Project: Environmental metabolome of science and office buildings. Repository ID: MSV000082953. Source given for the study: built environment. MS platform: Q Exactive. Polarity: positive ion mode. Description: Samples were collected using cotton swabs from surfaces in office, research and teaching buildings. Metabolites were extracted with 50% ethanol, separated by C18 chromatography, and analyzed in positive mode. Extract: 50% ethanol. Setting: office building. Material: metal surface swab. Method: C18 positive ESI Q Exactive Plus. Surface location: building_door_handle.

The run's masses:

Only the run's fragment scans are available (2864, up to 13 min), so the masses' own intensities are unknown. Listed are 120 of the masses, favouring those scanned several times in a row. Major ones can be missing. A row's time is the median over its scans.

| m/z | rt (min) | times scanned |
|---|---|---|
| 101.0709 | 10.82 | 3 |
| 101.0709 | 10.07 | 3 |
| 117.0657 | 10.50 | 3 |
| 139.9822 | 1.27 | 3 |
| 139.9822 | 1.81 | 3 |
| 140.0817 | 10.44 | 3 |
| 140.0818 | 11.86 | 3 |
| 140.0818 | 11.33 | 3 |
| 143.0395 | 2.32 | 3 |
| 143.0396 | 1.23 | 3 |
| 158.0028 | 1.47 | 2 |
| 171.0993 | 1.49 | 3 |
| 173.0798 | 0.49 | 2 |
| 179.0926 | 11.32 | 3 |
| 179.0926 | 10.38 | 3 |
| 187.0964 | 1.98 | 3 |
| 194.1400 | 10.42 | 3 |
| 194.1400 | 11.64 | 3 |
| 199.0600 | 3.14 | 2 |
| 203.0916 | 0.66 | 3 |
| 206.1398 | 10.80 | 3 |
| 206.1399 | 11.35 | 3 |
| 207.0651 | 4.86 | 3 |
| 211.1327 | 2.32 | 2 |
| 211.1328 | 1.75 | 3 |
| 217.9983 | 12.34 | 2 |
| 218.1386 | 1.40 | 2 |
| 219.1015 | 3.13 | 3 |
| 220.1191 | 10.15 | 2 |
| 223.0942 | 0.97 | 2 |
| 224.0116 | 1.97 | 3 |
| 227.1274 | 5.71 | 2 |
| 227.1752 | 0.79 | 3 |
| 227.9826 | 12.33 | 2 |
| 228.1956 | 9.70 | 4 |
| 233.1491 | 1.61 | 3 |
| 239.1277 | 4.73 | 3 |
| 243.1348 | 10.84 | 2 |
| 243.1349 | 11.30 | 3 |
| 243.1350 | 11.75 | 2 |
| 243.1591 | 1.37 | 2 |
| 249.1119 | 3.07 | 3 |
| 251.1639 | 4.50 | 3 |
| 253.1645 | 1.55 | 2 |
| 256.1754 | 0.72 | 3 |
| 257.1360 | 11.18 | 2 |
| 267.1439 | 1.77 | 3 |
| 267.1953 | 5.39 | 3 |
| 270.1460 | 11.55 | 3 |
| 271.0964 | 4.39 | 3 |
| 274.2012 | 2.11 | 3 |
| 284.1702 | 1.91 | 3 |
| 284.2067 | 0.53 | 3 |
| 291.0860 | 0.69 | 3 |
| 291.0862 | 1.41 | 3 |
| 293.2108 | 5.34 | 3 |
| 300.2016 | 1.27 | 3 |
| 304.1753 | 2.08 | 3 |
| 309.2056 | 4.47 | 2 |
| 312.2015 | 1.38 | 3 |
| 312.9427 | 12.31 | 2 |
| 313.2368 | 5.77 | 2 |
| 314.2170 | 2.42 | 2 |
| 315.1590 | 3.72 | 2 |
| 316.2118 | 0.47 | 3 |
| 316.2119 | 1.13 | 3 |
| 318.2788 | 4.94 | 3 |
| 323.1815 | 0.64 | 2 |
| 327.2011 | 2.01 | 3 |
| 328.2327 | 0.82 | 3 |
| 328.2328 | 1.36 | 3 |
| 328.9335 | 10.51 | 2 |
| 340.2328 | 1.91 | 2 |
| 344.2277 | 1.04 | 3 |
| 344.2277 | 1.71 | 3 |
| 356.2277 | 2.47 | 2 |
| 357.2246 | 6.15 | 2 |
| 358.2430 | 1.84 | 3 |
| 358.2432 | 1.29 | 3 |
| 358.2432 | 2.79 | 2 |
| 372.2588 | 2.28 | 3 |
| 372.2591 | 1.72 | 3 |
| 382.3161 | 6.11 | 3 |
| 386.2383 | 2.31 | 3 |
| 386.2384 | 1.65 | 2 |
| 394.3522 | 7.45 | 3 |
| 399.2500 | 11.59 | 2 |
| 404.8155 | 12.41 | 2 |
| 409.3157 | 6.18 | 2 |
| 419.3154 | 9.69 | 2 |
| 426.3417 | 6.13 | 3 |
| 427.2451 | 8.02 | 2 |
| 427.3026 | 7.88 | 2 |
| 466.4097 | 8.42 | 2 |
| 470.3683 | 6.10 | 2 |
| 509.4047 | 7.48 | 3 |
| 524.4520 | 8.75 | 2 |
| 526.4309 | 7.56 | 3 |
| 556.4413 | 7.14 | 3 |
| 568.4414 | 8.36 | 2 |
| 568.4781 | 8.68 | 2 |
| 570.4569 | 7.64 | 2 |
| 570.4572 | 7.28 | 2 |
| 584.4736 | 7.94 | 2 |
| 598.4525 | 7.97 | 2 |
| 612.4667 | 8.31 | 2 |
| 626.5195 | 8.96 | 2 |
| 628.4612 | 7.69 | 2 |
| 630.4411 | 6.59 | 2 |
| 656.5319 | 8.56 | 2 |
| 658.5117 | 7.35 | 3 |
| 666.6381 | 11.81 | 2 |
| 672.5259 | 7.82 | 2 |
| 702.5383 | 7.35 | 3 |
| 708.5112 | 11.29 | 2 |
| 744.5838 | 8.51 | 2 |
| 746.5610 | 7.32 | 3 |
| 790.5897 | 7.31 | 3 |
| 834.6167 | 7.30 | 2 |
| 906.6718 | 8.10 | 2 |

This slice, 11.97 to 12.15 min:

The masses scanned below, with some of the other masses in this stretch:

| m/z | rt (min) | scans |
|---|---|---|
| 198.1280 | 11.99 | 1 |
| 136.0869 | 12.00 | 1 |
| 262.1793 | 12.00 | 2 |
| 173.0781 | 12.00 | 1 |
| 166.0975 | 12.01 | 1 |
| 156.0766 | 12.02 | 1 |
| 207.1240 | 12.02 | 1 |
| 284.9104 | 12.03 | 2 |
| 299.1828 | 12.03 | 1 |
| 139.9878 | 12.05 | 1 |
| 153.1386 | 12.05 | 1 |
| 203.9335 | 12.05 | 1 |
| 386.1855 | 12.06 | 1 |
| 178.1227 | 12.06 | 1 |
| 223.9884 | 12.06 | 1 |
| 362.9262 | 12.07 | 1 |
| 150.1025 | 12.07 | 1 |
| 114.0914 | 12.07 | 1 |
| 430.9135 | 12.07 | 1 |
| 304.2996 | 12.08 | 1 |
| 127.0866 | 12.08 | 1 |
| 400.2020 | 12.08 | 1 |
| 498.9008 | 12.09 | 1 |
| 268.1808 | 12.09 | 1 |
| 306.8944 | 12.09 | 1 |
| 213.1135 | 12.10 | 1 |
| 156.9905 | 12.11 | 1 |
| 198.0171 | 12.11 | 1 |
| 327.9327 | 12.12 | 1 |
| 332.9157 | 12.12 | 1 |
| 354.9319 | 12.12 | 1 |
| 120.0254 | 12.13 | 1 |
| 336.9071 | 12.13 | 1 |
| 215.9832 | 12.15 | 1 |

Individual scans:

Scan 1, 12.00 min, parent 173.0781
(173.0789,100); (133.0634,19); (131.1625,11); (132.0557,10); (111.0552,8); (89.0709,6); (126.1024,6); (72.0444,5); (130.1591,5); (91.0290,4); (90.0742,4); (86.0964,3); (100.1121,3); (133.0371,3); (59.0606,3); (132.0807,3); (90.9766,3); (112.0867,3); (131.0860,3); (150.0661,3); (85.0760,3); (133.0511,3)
Fragments with one fitting formula: 112.0867 C5H10N3+, 111.0552 C5H7N2O+, 91.0290 C5H3N2+.

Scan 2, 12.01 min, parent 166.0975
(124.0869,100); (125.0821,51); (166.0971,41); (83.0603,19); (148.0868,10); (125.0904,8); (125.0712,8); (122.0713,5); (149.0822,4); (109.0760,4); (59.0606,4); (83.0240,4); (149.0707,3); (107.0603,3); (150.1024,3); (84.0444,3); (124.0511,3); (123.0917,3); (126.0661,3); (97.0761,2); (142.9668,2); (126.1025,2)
Likely formula C8H11N3O ([M+H]+, ion C8H12N3O+). (p = 0.90).
Annotated peaks:
  83.0603 = C4H7N2+ (C4H5NO lost)
  122.0713 = C6H8N3+ (C2H4O lost)
  124.0869 = C6H10N3+ (C2H2O lost)
  125.0712 = C6H9N2O+ (C2H3N lost)
  148.0868 = C8H10N3+ (H2O lost)
  166.0971 = C8H12N3O+ precursor
Chance of each structure for C8H11N3O [M+H]+:
  N-(2,5-dimethylpyrimidin-4-yl)acetamide, CC(=O)Nc1nc(C)ncc1C (in silico) (9%)
  CC(=O)Nc1cnc(C)nc1C (in silico) (4%)
  CC(=O)Nc1nc(C)cnc1C (in silico) (4%)
  something else (83%)

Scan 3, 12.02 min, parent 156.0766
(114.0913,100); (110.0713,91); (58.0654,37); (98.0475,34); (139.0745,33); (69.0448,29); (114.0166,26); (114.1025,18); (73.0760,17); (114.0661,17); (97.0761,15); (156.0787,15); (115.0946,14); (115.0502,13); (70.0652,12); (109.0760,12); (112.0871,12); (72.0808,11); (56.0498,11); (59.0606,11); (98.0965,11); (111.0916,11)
Composition C6H10N3O2+; not identified further. (p = 0.99).
Annotated peaks:
  56.0498 = C3H6N+ (C3H4N2O2 lost)
  58.0654 = C3H8N+ (C3H2N2O2 lost)
  59.0606 = C2H7N2+ (C4H3NO2 lost)
  69.0448 = C3H5N2+ (C3H5NO2 lost)
  70.0652 = C4H8N+ (C2H2N2O2 lost)
  72.0808 = C4H10N+ (C2N2O2 lost)
  73.0760 = C3H9N2+ (C3HNO2 lost)
  97.0761 = C5H9N2+ (CHNO2 lost)
  110.0713 = C5H8N3+ (CH2O2 lost)
  112.0871 = C5H10N3+ (CO2 lost)
  114.0661 = C4H8N3O+ (C2H2O lost)
  115.0502 = C4H7N2O2+ (C2H3N lost)
  139.0745 = C6H9N3O+•

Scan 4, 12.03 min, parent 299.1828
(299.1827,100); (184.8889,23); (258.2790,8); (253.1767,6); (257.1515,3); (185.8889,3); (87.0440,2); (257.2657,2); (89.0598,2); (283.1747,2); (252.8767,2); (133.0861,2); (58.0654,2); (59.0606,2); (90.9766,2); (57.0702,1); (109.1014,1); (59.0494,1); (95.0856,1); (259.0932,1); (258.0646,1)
Tentative composition C12H23N6O3+. The call may need more than this one scan.

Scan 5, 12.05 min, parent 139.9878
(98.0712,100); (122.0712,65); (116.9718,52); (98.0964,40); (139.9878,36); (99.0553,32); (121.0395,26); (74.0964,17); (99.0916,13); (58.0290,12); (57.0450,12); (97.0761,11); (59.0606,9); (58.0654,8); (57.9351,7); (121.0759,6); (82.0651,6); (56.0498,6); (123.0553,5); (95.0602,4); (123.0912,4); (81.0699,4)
Likely inorganic or metal-containing ion. This scan alone may not settle the call. (p = 0.78)

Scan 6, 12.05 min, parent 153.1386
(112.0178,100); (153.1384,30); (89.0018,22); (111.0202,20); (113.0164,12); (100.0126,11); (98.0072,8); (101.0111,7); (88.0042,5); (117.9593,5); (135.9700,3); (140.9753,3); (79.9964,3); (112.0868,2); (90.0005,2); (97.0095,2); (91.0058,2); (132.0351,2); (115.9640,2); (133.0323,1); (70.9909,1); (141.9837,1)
Composition C9H17N2+; not identified further. This scan alone may not settle the call. Much of the strong signal is not assigned to this ion.

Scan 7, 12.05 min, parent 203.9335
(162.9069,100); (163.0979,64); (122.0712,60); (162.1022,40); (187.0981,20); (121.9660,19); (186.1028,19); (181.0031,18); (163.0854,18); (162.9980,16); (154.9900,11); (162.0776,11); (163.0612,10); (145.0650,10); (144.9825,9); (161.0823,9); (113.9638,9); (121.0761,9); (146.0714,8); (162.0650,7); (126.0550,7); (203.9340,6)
No annotation.

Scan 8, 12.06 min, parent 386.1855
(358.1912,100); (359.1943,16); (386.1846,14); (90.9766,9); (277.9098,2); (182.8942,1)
Neutral losses: CO to 358.1912. Candidate ion formulas, none certain: C24H24N3O2+, score 0.18.

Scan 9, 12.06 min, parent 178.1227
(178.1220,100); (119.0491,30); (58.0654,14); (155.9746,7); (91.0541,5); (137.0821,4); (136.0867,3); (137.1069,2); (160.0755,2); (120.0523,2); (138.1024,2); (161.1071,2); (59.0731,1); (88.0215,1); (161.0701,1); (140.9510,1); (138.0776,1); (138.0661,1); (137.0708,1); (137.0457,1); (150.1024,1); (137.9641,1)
Likely formula C11H16NO ([M]+, ion C11H16NO+). (p = 0.86).
Annotated peaks:
  58.0654 = C3H8N+ (C8H8O lost)
  91.0541 = C7H7+ (C4H9NO lost)
  119.0491 = C8H7O+ (C3H9N lost)
  178.1220 = C11H16NO+ precursor
Chance of each structure for C11H16NO [M]+:
  trimethyl(phenacyl)azanium, C[N+](C)(C)CC(=O)c1ccccc1 (15%)
  (2-formylphenyl)methyl-trimethylazanium, C[N+](C)(C)Cc1ccccc1C=O (13%)
  (4-formylphenyl)methyl-trimethylazanium, C[N+](C)(C)Cc1ccc(C=O)cc1 (4%)
  something else (68%)

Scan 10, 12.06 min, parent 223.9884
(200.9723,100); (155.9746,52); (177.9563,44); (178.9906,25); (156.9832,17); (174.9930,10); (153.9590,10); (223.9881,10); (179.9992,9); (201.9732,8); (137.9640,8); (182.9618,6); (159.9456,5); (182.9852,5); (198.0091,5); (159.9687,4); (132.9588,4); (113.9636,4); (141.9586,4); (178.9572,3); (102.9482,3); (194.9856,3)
Likely inorganic or metal-containing ion. (p = 0.80)

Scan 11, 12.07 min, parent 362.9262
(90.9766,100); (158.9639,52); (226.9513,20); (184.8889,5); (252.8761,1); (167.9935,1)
Likely salt cluster ion. (p = 0.80)

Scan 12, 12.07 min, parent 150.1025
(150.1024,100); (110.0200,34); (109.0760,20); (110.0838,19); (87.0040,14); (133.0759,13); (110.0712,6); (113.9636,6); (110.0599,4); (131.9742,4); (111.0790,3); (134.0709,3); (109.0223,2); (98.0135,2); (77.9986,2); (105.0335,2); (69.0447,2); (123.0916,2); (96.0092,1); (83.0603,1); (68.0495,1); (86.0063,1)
Tentative composition C8H12N3+.

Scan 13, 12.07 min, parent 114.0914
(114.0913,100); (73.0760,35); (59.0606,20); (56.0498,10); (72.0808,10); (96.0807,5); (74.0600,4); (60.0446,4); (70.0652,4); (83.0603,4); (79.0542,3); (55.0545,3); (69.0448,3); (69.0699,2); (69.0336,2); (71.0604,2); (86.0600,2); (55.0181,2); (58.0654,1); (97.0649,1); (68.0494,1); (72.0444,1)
Likely formula C6H11NO ([M+H]+, ion C6H12NO+).

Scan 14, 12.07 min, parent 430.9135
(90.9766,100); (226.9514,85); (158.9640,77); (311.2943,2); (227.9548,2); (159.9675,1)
Likely salt cluster ion. (p = 0.84)

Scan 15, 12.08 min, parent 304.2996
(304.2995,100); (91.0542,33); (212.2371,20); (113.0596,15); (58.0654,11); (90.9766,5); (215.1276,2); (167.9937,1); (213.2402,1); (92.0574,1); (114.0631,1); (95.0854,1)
[M]+ of C21H38N; probably Benzododecinium, CCCCCCCCCCCC[N+](C)(C)Cc1ccccc1 or a near isomer. (p = 0.70). Likely class: Benzene and substituted derivatives.
Annotated peaks:
  58.0654 = C3H8N+
  91.0542 = C7H7+
  212.2371 = C14H30N+ (C7H8 lost)
  304.2995 = C21H38N+ precursor

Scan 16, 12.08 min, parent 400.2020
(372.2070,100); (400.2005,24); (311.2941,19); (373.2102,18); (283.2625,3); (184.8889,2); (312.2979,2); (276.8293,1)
Neutral losses: CO to 372.2070. Candidate ion formulas, none certain: C25H26N3O2+, score 0.15.

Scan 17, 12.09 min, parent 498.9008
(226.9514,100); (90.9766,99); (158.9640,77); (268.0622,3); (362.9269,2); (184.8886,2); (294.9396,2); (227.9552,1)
Likely salt cluster ion. (p = 0.96)

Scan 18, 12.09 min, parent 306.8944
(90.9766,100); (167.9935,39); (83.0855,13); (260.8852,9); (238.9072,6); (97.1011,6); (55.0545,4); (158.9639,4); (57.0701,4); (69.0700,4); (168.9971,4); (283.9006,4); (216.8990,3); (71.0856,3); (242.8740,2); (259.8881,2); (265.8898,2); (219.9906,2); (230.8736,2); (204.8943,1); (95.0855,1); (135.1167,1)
Likely inorganic or metal-containing ion. This scan alone may not settle the call. (p = 0.78)

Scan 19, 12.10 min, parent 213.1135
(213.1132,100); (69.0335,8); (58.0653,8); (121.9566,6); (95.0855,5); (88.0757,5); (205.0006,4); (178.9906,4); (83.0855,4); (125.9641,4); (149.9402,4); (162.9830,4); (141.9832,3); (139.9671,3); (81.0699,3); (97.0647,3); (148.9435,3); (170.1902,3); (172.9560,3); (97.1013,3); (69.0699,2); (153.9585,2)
Tentative composition C12H13N4+. Another ion of the same compound would help confirm this.

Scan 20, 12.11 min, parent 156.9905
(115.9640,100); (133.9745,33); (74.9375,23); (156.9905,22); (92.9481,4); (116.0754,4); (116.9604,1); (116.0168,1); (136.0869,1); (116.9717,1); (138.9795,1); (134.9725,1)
Likely inorganic or metal-containing ion. (p = 0.80)

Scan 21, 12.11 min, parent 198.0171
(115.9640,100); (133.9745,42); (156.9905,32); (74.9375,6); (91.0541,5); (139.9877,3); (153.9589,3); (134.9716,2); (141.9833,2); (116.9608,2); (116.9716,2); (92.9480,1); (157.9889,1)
Likely inorganic or metal-containing ion. (p = 0.80)

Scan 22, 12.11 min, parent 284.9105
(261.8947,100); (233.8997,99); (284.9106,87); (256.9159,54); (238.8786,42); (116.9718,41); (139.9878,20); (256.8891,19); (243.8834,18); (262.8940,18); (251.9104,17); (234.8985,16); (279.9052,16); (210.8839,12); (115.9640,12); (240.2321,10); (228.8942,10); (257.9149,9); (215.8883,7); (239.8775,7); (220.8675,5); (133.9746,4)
Likely inorganic or metal-containing ion. (p = 0.80)

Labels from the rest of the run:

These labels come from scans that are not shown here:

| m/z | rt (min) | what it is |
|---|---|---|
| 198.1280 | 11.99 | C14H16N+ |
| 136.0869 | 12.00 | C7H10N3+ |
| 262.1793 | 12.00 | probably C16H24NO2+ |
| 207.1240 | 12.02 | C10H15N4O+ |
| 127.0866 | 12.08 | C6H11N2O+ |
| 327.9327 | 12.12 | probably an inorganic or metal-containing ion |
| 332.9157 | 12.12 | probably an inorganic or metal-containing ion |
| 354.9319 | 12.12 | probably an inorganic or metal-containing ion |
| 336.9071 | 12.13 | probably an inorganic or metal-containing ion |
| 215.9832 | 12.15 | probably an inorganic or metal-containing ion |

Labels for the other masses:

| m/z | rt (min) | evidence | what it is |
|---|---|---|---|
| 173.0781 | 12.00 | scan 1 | no label |
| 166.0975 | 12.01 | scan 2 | probably C8H11N3O [M+H]+ |
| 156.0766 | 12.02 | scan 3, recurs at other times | C6H10N3O2+ (perhaps background, or a peak's tail) |
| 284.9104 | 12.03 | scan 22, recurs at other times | probably an inorganic or metal-containing ion (perhaps background, or a peak's tail) |
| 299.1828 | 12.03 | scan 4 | tentatively C12H23N6O3+ |
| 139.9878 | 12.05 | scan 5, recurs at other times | probably an inorganic or metal-containing ion (perhaps background, or a peak's tail) |
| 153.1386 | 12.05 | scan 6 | probably C9H17N2+ (the spectrum may be mixed) |
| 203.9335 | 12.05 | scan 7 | no label |
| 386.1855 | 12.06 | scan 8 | no label |
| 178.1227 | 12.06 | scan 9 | probably C11H16NO [M]+ |
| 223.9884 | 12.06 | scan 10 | probably an inorganic or metal-containing ion |
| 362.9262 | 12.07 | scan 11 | probably a salt cluster ion |
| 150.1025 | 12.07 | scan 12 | tentatively C8H12N3+ |
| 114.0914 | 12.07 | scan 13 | probably C6H11NO [M+H]+ |
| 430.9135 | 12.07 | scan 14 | probably a salt cluster ion |
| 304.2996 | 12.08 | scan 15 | likely Benzododecinium or an isomer, C21H38N [M]+, usually a lab contaminant |
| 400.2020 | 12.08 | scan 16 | no label |
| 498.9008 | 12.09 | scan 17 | probably a salt cluster ion |
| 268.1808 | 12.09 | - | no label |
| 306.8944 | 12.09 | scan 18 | probably an inorganic or metal-containing ion |
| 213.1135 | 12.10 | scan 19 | tentatively C12H13N4+ |
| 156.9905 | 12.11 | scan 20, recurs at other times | probably an inorganic or metal-containing ion (perhaps background, or a peak's tail) |
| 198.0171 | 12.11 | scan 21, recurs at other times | probably an inorganic or metal-containing ion (perhaps background, or a peak's tail) |
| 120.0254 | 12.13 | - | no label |